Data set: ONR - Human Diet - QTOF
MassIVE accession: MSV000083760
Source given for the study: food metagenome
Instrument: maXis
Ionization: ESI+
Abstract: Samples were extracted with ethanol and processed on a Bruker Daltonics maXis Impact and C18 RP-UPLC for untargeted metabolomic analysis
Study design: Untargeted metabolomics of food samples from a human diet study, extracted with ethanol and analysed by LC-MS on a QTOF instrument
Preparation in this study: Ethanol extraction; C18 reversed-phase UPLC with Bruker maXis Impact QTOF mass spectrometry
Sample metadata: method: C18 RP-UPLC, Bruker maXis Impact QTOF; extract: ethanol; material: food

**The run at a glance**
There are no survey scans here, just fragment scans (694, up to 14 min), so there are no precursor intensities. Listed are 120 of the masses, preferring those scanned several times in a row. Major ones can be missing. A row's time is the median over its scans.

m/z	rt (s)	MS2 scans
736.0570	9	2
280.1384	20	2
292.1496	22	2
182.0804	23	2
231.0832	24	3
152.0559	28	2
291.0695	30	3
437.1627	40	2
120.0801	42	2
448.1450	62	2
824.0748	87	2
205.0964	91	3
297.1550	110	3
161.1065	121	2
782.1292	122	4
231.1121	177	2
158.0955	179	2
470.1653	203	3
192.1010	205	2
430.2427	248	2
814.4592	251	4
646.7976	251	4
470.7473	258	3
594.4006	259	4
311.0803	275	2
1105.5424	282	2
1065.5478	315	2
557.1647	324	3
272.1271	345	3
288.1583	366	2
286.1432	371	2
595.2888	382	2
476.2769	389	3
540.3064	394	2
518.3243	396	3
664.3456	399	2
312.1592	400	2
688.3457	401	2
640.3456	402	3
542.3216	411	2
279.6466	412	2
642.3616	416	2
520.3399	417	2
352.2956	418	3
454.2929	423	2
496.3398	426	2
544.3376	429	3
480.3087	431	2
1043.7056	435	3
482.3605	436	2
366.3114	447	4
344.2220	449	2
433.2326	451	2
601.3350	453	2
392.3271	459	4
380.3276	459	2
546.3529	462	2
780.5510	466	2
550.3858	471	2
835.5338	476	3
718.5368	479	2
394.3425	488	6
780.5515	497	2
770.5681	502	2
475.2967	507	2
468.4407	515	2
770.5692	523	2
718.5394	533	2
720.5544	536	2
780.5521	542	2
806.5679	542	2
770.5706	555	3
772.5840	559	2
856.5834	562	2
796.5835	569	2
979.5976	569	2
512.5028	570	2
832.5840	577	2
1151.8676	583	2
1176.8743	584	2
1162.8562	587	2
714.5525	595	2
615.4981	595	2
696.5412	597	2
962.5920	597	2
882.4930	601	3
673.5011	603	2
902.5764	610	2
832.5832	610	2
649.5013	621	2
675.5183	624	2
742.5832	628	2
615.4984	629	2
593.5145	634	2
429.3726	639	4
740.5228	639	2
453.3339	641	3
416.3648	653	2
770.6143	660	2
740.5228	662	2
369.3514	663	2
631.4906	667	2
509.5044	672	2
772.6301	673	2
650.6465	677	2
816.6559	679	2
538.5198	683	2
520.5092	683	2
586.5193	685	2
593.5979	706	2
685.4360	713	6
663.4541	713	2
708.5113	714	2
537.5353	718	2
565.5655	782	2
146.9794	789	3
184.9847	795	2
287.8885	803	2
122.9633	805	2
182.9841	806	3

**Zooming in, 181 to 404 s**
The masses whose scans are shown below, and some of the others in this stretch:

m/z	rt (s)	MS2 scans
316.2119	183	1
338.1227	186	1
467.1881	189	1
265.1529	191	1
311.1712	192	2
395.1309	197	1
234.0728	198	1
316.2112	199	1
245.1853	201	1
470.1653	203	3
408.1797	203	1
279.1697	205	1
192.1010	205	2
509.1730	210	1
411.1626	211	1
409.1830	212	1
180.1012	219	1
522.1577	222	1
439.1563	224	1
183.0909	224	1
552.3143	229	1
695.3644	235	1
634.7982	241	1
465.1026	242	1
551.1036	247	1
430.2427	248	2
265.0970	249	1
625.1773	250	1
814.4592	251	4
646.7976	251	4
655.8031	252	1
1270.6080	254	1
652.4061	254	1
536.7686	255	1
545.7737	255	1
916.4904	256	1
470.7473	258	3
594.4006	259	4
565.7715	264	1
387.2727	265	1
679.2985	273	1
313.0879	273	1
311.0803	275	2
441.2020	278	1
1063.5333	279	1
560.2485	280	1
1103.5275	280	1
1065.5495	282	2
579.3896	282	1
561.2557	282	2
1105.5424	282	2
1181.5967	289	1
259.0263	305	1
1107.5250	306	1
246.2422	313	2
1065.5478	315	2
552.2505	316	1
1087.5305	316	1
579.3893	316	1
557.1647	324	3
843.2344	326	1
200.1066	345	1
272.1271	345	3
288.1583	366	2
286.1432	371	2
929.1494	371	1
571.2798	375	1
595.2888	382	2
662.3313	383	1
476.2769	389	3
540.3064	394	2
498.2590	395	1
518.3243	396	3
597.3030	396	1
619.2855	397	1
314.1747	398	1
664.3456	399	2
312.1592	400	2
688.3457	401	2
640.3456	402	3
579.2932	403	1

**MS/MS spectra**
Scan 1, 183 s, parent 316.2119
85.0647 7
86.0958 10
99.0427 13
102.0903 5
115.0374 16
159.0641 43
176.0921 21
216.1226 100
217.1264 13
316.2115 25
Tentatively COC(=O)CCC(=O)OCCN1C(C)(C)CC(O)CC1(C)C (C16H29NO5, [M+H]+). Estimated probability 0.64.
Possible structures for C16H29NO5 [M+H]+ (probability):
0.64 COC(=O)CCC(=O)OCCN1C(C)(C)CC(O)CC1(C)C
0.06 C=C(CC(=O)OC)OOCCN1C(C)(C)CC(O)CC1(C)C
0.03 COC(=O)CCC(=O)OCCN1C(C)(C)CCC(O)C1(C)C
0.27 other
Peak formulas, by exact mass:
85.0647 C5H9O+
86.0958 C5H12N+
99.0427 C5H7O2+
102.0903 C5H12NO+
115.0374 C5H7O3+
159.0641 C7H11O4+ (loss of C9H19NO)
216.1226 C10H18NO4+ (loss of C6H12O)
316.2115 C16H30NO5+ (precursor)

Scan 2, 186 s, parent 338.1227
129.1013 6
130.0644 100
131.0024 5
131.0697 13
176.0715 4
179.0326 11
Tentatively 1-DL-(Indole-3-acetyl)-myo-inositol, O=C(Cc1c[nH]c2ccccc12)OC1C(O)C(O)C(O)C(O)C1O or a related isomer (C16H19NO7, [M+H]+). Estimated probability 0.51. Likely class: Indoles and derivatives.
Possible structures for C16H19NO7 [M+H]+ (probability):
0.26 1-DL-(Indole-3-acetyl)-myo-inositol, O=C(Cc1c[nH]c2ccccc12)OC1C(O)C(O)C(O)C(O)C1O
0.15 Iaa-glucose, O=C(Cc1c[nH]c2ccccc12)OC1OC(CO)C(O)C(O)C1O
0.59 other
Peak formulas, by exact mass:
130.0644 C9H8N+
179.0326 C9H7O4+ (loss of C7H13NO3)

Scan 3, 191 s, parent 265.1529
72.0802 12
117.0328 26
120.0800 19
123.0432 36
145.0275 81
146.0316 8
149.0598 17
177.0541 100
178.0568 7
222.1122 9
C14H20N2O3, [M+H]+: Feruloylputrescine or an isomer (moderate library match). COc1cc(C=CC(=O)NCCCCN)ccc1O. Compound class: Phenylpropanoids and polyketides > Cinnamic acids and derivatives.
Peak formulas, by exact mass:
72.0802 C4H10N+ (loss of C10H11NO3)
117.0328 C8H5O+ (loss of C6H16N2O2)
145.0275 C9H5O2+
149.0598 C9H9O2+ (loss of C5H12N2O)
177.0541 C10H9O3+ (loss of C4H12N2)

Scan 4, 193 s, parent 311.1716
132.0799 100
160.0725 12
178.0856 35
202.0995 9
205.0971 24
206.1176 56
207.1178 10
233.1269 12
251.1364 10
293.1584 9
Tentative formulas, best first: C14H23N4O4+ 0.81. Top candidate: [M+H]+ of C14H22N4O4. Assuming C14H23N4O4+: fragment formulas: 293.1584 C14H21N4O3+, 251.1364 C13H19N2O3+, 233.1269 C13H17N2O2+, 206.1176 C12H16NO2+, 205.0971 C11H13N2O2+, 178.0856 C10H12NO2+, 132.0799 C9H10N+. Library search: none.

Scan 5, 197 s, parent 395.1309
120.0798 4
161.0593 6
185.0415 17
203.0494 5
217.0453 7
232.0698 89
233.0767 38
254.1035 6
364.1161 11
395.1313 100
Putatively Syringin (C17H24O9, [M+Na]+): COc1cc(C=CCO)cc(OC)c1OC1OC(CO)C(O)C(O)C1O A positional isomer or stereoisomer could give the same spectrum. Class: Organic oxygen compounds > Organooxygen compounds.
Peak formulas, by exact mass:
185.0415 C6H10NaO5+
217.0453 C10H10NaO4+ (loss of C7H14O5)
232.0698 C11H13NaO4+•
233.0767 C11H14NaO4+ (loss of C6H10O5)
395.1313 C17H24NaO9+ (precursor)

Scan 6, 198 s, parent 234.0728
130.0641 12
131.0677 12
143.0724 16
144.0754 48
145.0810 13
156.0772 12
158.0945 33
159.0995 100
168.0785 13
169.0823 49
Fragments with one fitting formula: 144.0754 C5H10N3O2+. No confident formula. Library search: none.

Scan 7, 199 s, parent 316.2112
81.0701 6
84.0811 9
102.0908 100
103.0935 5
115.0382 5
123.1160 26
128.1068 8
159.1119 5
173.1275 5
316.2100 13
C16H30NO5+; most likely C16H29NO5 as [M+H]+. No structure assigned. Estimated probability 0.90. Likely class: Fatty Acyls.
Possible structures for C16H29NO5 [M+H]+ (probability):
0.11 COC(=O)CCC(=O)OCCN1C(C)(C)CC(O)CC1(C)C
0.03 CC1(C)CC(OC(=O)CCCC(=O)O)CC(C)(C)N1CCO (in silico)
0.03 COC(=O)CCC(=O)OC1CC(C)(C)N(CCO)C(C)(C)C1 (in silico)
0.83 other
Peak formulas, by exact mass:
81.0701 C6H9+
84.0811 C5H10N+
102.0908 C5H12NO+
115.0382 C5H7O3+
123.1160 C9H15+ (loss of C7H15NO5)
128.1068 C7H14NO+ (loss of C9H16O4)
316.2100 C16H30NO5+ (precursor)

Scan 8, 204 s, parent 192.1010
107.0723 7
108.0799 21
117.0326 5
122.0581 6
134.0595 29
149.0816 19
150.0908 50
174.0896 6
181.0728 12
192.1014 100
Ion formula C11H14NO2+; adduct and structure open. Estimated probability 1.00. Likely class: Pyridines and derivatives.
Peak formulas, by exact mass:
107.0723 C7H9N+•
108.0799 C7H10N+ (loss of C4H4O2)
117.0326 C8H5O+ (loss of C3H9NO)
134.0595 C8H8NO+ (loss of C3H6O)
150.0908 C9H12NO+ (loss of C2H2O)
174.0896 C11H12NO+ (loss of H2O)
192.1014 C11H14NO2+ (precursor)

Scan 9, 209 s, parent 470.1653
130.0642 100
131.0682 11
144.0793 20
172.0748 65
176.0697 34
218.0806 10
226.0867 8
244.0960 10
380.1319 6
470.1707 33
C21H28NO11+; most likely C21H27NO11 as [M+H]+. No structure assigned. Estimated probability 0.99.
Possible structures for C21H27NO11 [M+H]+ (probability):
0.09 O=C(Cc1cn(C2OC(CO)C(O)C2O)c2ccccc12)OCC1OC(O)C(O)C(O)C1O (in silico)
0.04 O=C(O)Cc1cn(C2OCC(O)C(O)C2OC2OC(CO)C(O)C(O)C2O)c2ccccc12
0.03 O=C(Cc1cn(C2OC(CO)C(O)C2O)c2ccccc12)OC1OC(CO)C(O)C(O)C1O (in silico)
0.84 other
Peak formulas, by exact mass:
130.0642 C9H8N+
144.0793 C10H10N+
172.0748 C11H10NO+
176.0697 C10H10NO2+
218.0806 C12H12NO3+
226.0867 C14H12NO2+
244.0960 C14H14NO3+
380.1319 C18H22NO8+ (loss of C3H6O3)

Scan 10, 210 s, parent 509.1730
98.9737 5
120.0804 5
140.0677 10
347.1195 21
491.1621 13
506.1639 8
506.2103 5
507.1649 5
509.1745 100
Losses from the precursor: H2O to 491.1621, C6H10O5 to 347.1195. Fragments with one fitting formula: 120.0804 C8H10N+. Possible markers: 120.0804 (phenylalanine immonium). Tentative formulas, best first: C30H26ClN4O2+ 0.16. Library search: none.

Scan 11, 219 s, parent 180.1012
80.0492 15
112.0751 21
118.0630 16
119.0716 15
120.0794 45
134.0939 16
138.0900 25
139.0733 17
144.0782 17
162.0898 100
C10H14NO2+; most likely C10H13NO2 as [M+H]+. No structure assigned. Estimated probability 0.93.
Peak formulas, by exact mass:
80.0492 C5H6N+ (loss of C5H8O2)
112.0751 C6H10NO+ (loss of C4H4O)
119.0716 C8H9N+•
120.0794 C8H10N+ (loss of C2H4O2)
138.0900 C8H12NO+ (loss of C2H2O)
162.0898 C10H12NO+ (loss of H2O)

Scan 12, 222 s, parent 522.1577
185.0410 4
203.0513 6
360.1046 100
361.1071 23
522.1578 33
C22H29NNaO12+; most likely C22H29NO12 as [M+Na]+. No structure assigned. Estimated probability 0.96. Likely class: Indoles and derivatives.
Possible structures for C22H29NO12 [M+Na]+ (probability):
0.08 O=C(Cc1c[nH]c2ccccc12)OC1C(O)C(O)C(O)C(OC2OC(CO)C(O)C(O)C2O)C1O
0.05 O=C(Cc1c[nH]c2ccccc12)OC1C(OC2(CO)OC(CO)C(O)C2O)OC(CO)C(O)C1O (in silico)
0.05 O=C(Cc1c[nH]c2ccccc12)OCC1OC(OC2(CO)OC(CO)C(O)C2O)C(O)C(O)C1O
0.82 other
Peak formulas, by exact mass:
185.0410 C6H10NaO5+
203.0513 C6H12NaO6+
360.1046 C16H19NNaO7+ (loss of C6H10O5)
522.1578 C22H29NNaO12+ (precursor)

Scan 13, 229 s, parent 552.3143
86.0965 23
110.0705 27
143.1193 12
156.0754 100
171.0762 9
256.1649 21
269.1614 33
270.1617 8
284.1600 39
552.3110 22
C25H42N7O7+; most likely C25H41N7O7 as [M+H]+. No structure assigned. Estimated probability 0.97. Likely class: Polypeptides.
Peak formulas, by exact mass:
86.0965 C5H12N+
110.0705 C5H8N3+
156.0754 C6H10N3O2+
171.0762 C7H11N2O3+
256.1649 C12H22N3O3+
552.3110 C25H42N7O7+ (precursor)

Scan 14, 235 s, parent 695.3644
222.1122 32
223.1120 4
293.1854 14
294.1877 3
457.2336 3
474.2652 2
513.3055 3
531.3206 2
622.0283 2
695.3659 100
C37H51N4O9+; most likely C37H50N4O9 as [M+H]+. No structure assigned. Estimated probability 0.98. Likely class: Phenols.
Possible structures for C37H50N4O9 [M+H]+ (probability):
0.19 NCCCN(CCCCN(CCCNC(=O)CCc1ccc(O)c(O)c1)C(=O)CCc1ccc(O)c(O)c1)C(=O)CCc1ccc(O)c(O)c1
0.19 O=C(CCc1ccc(O)c(O)c1)NCCCNCCCCN(CCCNC(=O)CCc1ccc(O)c(O)c1)C(=O)CCc1ccc(O)c(O)c1 (in silico)
0.62 other
Peak formulas, by exact mass:
222.1122 C12H16NO3+
223.1120 C16H15O+
293.1854 C16H25N2O3+
474.2652 C23H40NO9+
531.3206 C33H43N2O4+ (loss of C4H8N2O5)
695.3659 C37H51N4O9+ (precursor)

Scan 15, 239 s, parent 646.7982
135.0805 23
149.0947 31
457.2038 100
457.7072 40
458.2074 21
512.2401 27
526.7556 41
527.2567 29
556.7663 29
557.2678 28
Fragments with one fitting formula: 135.0805 C9H11O+. No confident formula. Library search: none.

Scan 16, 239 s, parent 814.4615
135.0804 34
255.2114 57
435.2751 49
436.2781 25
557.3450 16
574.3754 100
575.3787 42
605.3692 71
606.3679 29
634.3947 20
Losses from the precursor: C6H12O6 to 634.3947. Fragments with one fitting formula: 135.0804 C9H11O+. No confident formula. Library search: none.

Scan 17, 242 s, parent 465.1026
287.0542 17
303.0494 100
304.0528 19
Ion formula C21H21O12+; adduct and structure open. Estimated probability 1.00. Likely class: Flavonoids.
Peak formulas, by exact mass:
287.0542 C15H11O6+ (loss of C6H10O6)
303.0494 C15H11O7+ (loss of C6H10O5)

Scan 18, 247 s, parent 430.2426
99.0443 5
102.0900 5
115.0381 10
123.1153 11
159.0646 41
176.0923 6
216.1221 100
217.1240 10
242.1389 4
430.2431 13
[M+H]+ of C21H35NO8, probably COC(=O)CCC(=O)OCCN1C(C)(C)CC(OC(=O)CCC(=O)OC)CC1(C)C. Estimated probability 0.78. Likely class: Carboxylic acids and derivatives.
Possible structures for C21H35NO8 [M+H]+ (probability):
0.78 COC(=O)CCC(=O)OCCN1C(C)(C)CC(OC(=O)CCC(=O)OC)CC1(C)C
0.22 other
Peak formulas, by exact mass:
99.0443 C5H7O2+
102.0900 C5H12NO+
115.0381 C5H7O3+ (*C(=O)CCC(=O)OC)
123.1153 C9H15+
159.0646 C7H11O4+ (*CCOC(=O)CCC(=O)OC)
216.1221 C10H18NO4+
242.1389 C12H20NO4+ (loss of C9H16O4)
430.2431 C21H36NO8+ (precursor)

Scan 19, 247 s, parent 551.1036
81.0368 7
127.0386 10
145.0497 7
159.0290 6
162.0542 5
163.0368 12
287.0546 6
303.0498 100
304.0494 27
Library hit: Quercetin 3-O-malonylglucoside; C24H22O15; [M+H]+; O=C(O)CC(=O)OCC1OC(Oc2c(-c3ccc(O)c(O)c3)oc3cc(O)cc(O)c3c2=O)C(O)C(O)C1O. Isomers are not excluded. Class: Phenylpropanoids and polyketides > Flavonoids.
Peak formulas, by exact mass:
127.0386 C6H7O3+
145.0497 C6H9O4+
159.0290 C6H7O5+
303.0498 C15H11O7+

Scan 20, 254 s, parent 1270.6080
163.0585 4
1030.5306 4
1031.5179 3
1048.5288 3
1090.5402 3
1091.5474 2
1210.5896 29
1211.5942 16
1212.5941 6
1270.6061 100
Ion formula C58H96NO29+; adduct and structure open. Estimated probability 0.96. Likely class: Steroids and steroid derivatives.
Peak formulas, by exact mass:
163.0585 C6H11O5+
1031.5179 C47H83O24+
1090.5402 C52H84NO23+ (loss of C6H12O6)
1091.5474 C49H87O26+ (loss of C9H9NO3)
1210.5896 C57H94O27+•
1211.5942 C57H95O27+ (loss of CHNO2)
1270.6061 C58H96NO29+ (precursor)

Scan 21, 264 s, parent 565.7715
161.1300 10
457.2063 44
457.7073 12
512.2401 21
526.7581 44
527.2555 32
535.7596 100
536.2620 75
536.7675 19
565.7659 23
Losses from the precursor: CH2O to 535.7596. No confident formula. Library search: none.

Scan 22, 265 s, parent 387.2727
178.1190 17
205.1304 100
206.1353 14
Ion formula C20H36N4NaO2+; adduct and structure open. Estimated probability 0.98.
Peak formulas, by exact mass:
178.1190 C9H17NNaO+
205.1304 C10H18N2NaO+ (loss of C10H18N2O)

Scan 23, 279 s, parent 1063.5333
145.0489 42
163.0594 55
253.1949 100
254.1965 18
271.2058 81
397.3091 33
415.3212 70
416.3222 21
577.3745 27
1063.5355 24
Tentatively CC(CCC1(O)OC2CC3C4CC=C5CC(OC6OC(CO)C(OC7OC(CO)C(O)C(O)C7OC7OC(CO)C(O)C(O)C7O)C(O)C6O)CCC5(C)C4CCC3(C)C2C1C)COC1OC(CO)C(O)C(O)C1O or a related isomer (C51H84O24, [M+H-H2O]+). Estimated probability 0.51. Likely class: Steroids and steroid derivatives.
Peak formulas, by exact mass:
145.0489 C6H9O4+
163.0594 C6H11O5+
253.1949 C19H25+
271.2058 C19H27O+
397.3091 C27H41O2+
415.3212 C27H43O3+
1063.5355 C51H83O23+ (precursor)

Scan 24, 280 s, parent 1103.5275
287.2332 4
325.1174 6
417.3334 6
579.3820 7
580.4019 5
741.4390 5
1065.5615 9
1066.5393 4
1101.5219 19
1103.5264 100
Ion formula probably C53H83O24+.

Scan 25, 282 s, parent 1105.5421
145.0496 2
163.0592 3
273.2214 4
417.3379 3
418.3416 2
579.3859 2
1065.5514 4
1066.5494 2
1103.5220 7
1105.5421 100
Ion formula probably C51H86NaO24+.

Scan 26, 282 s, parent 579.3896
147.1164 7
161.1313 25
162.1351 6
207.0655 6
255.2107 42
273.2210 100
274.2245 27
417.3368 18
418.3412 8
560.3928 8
Likely Timosaponin a1, CC1CCC2(OC1)OC1CC3C4CCC5CC(OC6OC(CO)C(O)C(O)C6O)CCC5(C)C4CCC3(C)C1C2C or a close isomer (C33H54O8, [M+H]+). Estimated probability 0.70.
Possible structures (probability):
0.10 Timosaponin a1, CC1CCC2(OC1)OC1CC3C4CCC5CC(OC6OC(CO)C(O)C(O)C6O)CCC5(C)C4CCC3(C)C1C2C as [M+H]+
0.07 Asparagoside B, CC(CCC1(O)OC2CC3C4CCC5CC(O)CCC5(C)C4CCC3(C)C2C1C)COC1OC(CO)C(O)C(O)C1O as [M+H-H2O]+
0.83 other
Peak formulas, by exact mass:
147.1164 C11H15+
161.1313 C12H17+
207.0655 C11H11O4+
255.2107 C19H27+
273.2210 C19H29O+
417.3368 C27H45O3+ (loss of C6H10O5)

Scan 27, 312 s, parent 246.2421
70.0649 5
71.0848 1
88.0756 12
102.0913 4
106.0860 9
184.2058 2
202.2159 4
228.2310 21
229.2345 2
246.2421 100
Ion formula C14H32NO2+; adduct and structure open. Estimated probability 1.00.
Peak formulas, by exact mass:
71.0848 C5H11+ (loss of C9H21NO2)
184.2058 C12H26N+ (loss of C2H6O2)
202.2159 C12H28NO+ (loss of C2H4O)
228.2310 C14H30NO+ (loss of H2O)
246.2421 C14H32NO2+ (precursor)

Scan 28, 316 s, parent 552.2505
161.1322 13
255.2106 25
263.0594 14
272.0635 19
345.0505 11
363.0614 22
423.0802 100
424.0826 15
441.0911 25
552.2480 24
Fragments with one fitting formula: 161.1322 C12H17+. No confident formula. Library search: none.

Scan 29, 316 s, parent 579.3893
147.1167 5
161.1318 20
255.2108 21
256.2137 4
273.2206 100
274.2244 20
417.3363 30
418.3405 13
Likely Timosaponin a1, CC1CCC2(OC1)OC1CC3C4CCC5CC(OC6OC(CO)C(O)C(O)C6O)CCC5(C)C4CCC3(C)C1C2C or a close isomer (C33H54O8, [M+H]+). Estimated probability 0.72.
Possible structures (probability):
0.10 Timosaponin a1, CC1CCC2(OC1)OC1CC3C4CCC5CC(OC6OC(CO)C(O)C(O)C6O)CCC5(C)C4CCC3(C)C1C2C as [M+H]+
0.07 Asparagoside B, CC(CCC1(O)OC2CC3C4CCC5CC(O)CCC5(C)C4CCC3(C)C2C1C)COC1OC(CO)C(O)C(O)C1O as [M+H-H2O]+
0.83 other
Peak formulas, by exact mass:
147.1167 C11H15+
161.1318 C12H17+
255.2108 C19H27+
273.2206 C19H29O+
417.3363 C27H45O3+ (loss of C6H10O5)

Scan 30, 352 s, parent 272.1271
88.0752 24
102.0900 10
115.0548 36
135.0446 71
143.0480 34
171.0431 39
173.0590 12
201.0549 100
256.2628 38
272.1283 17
[M+H]+ of C16H17NO3, probably Piperyline, O=C(C=CC=Cc1ccc2c(c1)OCO2)N1CCCC1. Estimated probability 0.89. Likely class: Benzodioxoles.
Possible structures for C16H17NO3 [M+H]+ (probability):
0.89 Piperyline, O=C(C=CC=Cc1ccc2c(c1)OCO2)N1CCCC1
0.11 other
Peak formulas, by exact mass:
88.0752 C4H10NO+ (loss of C12H8O2)
102.0900 C5H12NO+ (loss of C11H6O2)
143.0480 C10H7O+ (loss of C6H11NO2)
171.0431 C11H7O2+ (loss of C5H11NO)
173.0590 C11H9O2+ (*C=CC=Cc1ccc2c(c1)OCO2)
201.0549 C12H9O3+ (*C(=O)C=CC=Cc1ccc2c(c1)OCO2)
272.1283 C16H18NO3+ (precursor)

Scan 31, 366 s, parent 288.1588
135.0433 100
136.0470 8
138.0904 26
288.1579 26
Neutral formula C17H21NO3 ([M+H]+); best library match Piperanine, SMILES O=C(C=CCCc1ccc2c(c1)OCO2)N1CCCCC1. (Benzodioxoles).
Peak formulas, by exact mass:
135.0433 C8H7O2+ methylenedioxybenzyl or methoxybenzoyl
138.0904 C8H12NO+ (*C=CC(=O)N1CCCCC1)
288.1579 C17H22NO3+ (precursor)

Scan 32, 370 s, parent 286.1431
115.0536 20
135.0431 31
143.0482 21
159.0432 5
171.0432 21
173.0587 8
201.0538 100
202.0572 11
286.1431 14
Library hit: Piperine; C17H19NO3; [M+H]+; O=C(C=CC=Cc1ccc2c(c1)OCO2)N1CCCCC1. Class: Alkaloids and derivatives.
Peak formulas, by exact mass:
115.0536 C9H7+ (loss of C8H13NO3)
135.0431 C8H7O2+ (loss of C9H13NO)
143.0482 C10H7O+ (loss of C7H13NO2)
159.0432 C10H7O2+ (loss of C7H13NO)
171.0432 C11H7O2+ (loss of C6H13NO)
173.0587 C11H9O2+ (*C=CC=Cc1ccc2c(c1)OCO2)
201.0538 C12H9O3+ (*C(=O)C=CC=Cc1ccc2c(c1)OCO2)
286.1431 C17H20NO3+ (precursor)

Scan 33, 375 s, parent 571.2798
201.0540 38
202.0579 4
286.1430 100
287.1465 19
Appears at about the same time as scan 32, and the two masses fit one molecule, C17H19NO3, as [M+H]+ there and [2M+H]+ here. So this ion is probably C34H39N2O6+.
Peak formulas, by exact mass:
201.0540 C12H9O3+
286.1430 C17H20NO3+

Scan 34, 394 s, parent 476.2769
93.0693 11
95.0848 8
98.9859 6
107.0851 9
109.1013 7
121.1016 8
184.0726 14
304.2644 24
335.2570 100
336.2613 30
Ion formula C23H43NO7P+; adduct and structure open. Estimated probability 1.00. Likely class: Glycerophospholipids.
Peak formulas, by exact mass:
93.0693 C7H9+
95.0848 C7H11+
107.0851 C8H11+
109.1013 C8H13+
121.1016 C9H13+
184.0726 C5H15NO4P+
335.2570 C21H35O3+ (loss of C2H8NO4P)

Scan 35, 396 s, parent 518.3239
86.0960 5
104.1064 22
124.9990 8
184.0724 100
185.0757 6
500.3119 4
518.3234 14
Level 3: LPC 18:3 | C26H48NO7P | [M+H]+.
Peak formulas, by exact mass:
86.0960 C5H12N+
104.1064 C5H14NO+
124.9990 C2H6O4P+
184.0724 C5H15NO4P+
500.3119 C26H47NO6P+ (loss of H2O)
518.3234 C26H49NO7P+ (precursor)

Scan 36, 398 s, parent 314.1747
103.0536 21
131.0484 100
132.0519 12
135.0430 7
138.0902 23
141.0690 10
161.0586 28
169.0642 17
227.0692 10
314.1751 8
Ion formula C19H24NO3+; adduct and structure open. Estimated probability 1.00. Likely class: Benzodioxoles.
Peak formulas, by exact mass:
103.0536 C8H7+
131.0484 C9H7O+ (loss of C10H17NO2)
135.0430 C8H7O2+ (loss of C11H17NO)
138.0902 C8H12NO+ (loss of C11H12O2)
141.0690 C11H9+ (loss of C8H15NO3)
161.0586 C10H9O2+ (loss of C9H15NO)
169.0642 C12H9O+ (loss of C7H15NO2)
227.0692 C14H11O3+ (loss of C5H13N)
314.1751 C19H24NO3+ (precursor)

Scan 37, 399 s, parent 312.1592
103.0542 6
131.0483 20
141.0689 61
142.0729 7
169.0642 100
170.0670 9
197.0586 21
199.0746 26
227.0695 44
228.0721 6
Ion formula C19H22NO3+; adduct and structure open. Estimated probability 1.00. Likely class: Benzodioxoles.
Peak formulas, by exact mass:
103.0542 C8H7+
131.0483 C9H7O+ (loss of C10H15NO2)
141.0689 C11H9+ (loss of C8H13NO3)
169.0642 C12H9O+ (loss of C7H13NO2)
197.0586 C13H9O2+ (loss of C6H13NO)
199.0746 C13H11O2+ (loss of C6H11NO)
227.0695 C14H11O3+ (loss of C5H11N)

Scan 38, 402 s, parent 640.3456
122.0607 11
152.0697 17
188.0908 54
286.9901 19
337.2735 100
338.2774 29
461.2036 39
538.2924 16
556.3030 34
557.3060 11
C29H55NO12P+; most likely C29H54NO12P as [M+H]+. No structure assigned. Estimated probability 0.96. Likely class: Glycerophospholipids.
Possible structures for C29H54NO12P [M+H]+ (probability):
0.44 CCCCCC=CCC=CCCCCCCCC(=O)OCC(O)COP(=O)(O)OCCNCC1(O)OCC(O)C(O)C1O
0.27 CCCCCC=CCC=CCCCCCCCC(=O)OC(CO)COP(=O)(O)OCCNCC1(O)OCC(O)C(O)C1O
0.06 Hexosyl LPE 18:2, CCCCCC=CCC=CCCCCCCCC(=O)OC(CO)COP(=O)(O)OCCNC1OC(CO)C(O)C(O)C1O
0.23 other
Peak formulas, by exact mass:
152.0697 C8H10NO2+
188.0908 C8H14NO4+
337.2735 C21H37O3+
538.2924 C28H45NO7P+
556.3030 C28H47NO8P+

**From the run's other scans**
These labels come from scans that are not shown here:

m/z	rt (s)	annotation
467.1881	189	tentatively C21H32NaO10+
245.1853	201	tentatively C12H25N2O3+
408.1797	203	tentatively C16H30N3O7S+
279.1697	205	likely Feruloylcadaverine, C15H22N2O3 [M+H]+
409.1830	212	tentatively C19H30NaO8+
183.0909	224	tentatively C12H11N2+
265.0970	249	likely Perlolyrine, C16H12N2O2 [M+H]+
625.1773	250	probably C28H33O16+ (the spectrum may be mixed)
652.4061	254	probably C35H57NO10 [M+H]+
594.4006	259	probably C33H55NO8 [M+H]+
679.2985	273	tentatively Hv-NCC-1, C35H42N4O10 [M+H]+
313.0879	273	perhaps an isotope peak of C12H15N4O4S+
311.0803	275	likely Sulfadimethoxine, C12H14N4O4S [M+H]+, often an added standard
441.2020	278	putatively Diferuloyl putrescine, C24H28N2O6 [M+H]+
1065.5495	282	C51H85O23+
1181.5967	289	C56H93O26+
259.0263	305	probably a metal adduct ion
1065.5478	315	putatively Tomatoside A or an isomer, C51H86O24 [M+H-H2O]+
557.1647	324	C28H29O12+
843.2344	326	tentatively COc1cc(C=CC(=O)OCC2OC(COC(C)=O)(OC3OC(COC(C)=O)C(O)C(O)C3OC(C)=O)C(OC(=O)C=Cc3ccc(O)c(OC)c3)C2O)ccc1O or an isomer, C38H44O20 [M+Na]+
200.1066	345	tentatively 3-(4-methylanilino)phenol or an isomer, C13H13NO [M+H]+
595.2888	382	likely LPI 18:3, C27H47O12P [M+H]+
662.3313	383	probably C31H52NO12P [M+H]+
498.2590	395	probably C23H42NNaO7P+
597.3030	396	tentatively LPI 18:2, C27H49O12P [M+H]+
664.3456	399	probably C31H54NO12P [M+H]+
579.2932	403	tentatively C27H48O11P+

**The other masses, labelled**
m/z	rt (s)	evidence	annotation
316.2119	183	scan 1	tentatively COC(=O)CCC(=O)OCCN1C(C)(C)CC(O)CC1(C)C, C16H29NO5 [M+H]+, usually a lab contaminant
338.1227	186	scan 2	tentatively 1-DL-(Indole-3-acetyl)-myo-inositol or an isomer, C16H19NO7 [M+H]+
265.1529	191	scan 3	tentatively Feruloylputrescine or an isomer, C14H20N2O3 [M+H]+
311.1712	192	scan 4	unknown
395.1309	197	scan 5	putatively Syringin or an isomer, C17H24O9 [M+Na]+
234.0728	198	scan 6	unknown
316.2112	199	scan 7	probably C16H29NO5 [M+H]+
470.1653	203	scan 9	probably C21H27NO11 [M+H]+
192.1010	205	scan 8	C11H14NO2+
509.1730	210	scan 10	unknown
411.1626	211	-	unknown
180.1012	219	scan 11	probably C10H13NO2 [M+H]+
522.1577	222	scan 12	probably C22H29NO12 [M+Na]+
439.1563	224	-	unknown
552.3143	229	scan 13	probably C25H41N7O7 [M+H]+
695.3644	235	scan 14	probably C37H50N4O9 [M+H]+
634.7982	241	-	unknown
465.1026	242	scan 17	C21H21O12+
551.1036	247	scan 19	putatively Quercetin 3-O-malonylglucoside or an isomer, C24H22O15 [M+H]+
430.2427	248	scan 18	likely COC(=O)CCC(=O)OCCN1C(C)(C)CC(OC(=O)CCC(=O)OC)CC1(C)C, C21H35NO8 [M+H]+, usually a lab contaminant
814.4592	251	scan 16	unknown
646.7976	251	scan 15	unknown
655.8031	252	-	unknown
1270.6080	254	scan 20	C58H96NO29+
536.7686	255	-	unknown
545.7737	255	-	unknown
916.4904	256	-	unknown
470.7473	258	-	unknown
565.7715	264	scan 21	unknown
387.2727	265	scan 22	C20H36N4NaO2+
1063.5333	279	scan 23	tentatively CC(CCC1(O)OC2CC3C4CC=C5CC(OC6OC(CO)C(OC7OC(CO)C(O)C(O)C7OC7OC(CO)C(O)C(O)C7O)C(O)C6O)CCC5(C)C4CCC3(C)C2C1C)COC1OC(CO)C(O)C(O)C1O or an isomer, C51H84O24 [M+H-H2O]+
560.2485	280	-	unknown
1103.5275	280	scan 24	tentatively C53H83O24+
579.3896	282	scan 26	likely Timosaponin a1 or an isomer, C33H54O8 [M+H]+
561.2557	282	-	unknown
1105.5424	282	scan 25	tentatively C51H86NaO24+
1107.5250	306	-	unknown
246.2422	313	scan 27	C14H32NO2+
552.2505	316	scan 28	unknown
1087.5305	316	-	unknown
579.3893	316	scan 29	likely Timosaponin a1 or an isomer, C33H54O8 [M+H]+
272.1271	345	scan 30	likely Piperyline, C16H17NO3 [M+H]+
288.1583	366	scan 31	putatively Piperanine, C17H21NO3 [M+H]+
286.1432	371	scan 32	putatively Piperine, C17H19NO3 [M+H]+
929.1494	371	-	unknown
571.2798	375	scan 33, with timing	probably [2M+H]+ of the molecule that gives 286.1432 (putatively Piperine)
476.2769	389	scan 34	C23H43NO7P+
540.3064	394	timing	probably [M+Na]+ of the molecule that gives 518.3243 (LPC 18:3)
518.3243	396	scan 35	LPC 18:3, C26H48NO7P [M+H]+
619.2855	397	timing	probably [M+Na]+ of the molecule that gives 597.3030 (tentatively LPI 18:2)
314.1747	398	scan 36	C19H24NO3+
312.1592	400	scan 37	C19H22NO3+
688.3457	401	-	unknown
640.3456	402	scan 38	probably C29H54NO12P [M+H]+

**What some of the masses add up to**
- At 371 s, 2 masses probably come from one molecule, putatively Piperine (C17H19NO3): 286.1432 [M+H]+ and 571.2798 [2M+H]+.
- At 396 s, 2 masses probably come from one molecule, LPC 18:3 (C26H48NO7P): 518.3243 [M+H]+ and 540.3064 [M+Na]+.
- At 396 s, 2 masses probably come from one molecule, tentatively LPI 18:2 (C27H49O12P): 597.3030 [M+H]+ and 619.2855 [M+Na]+.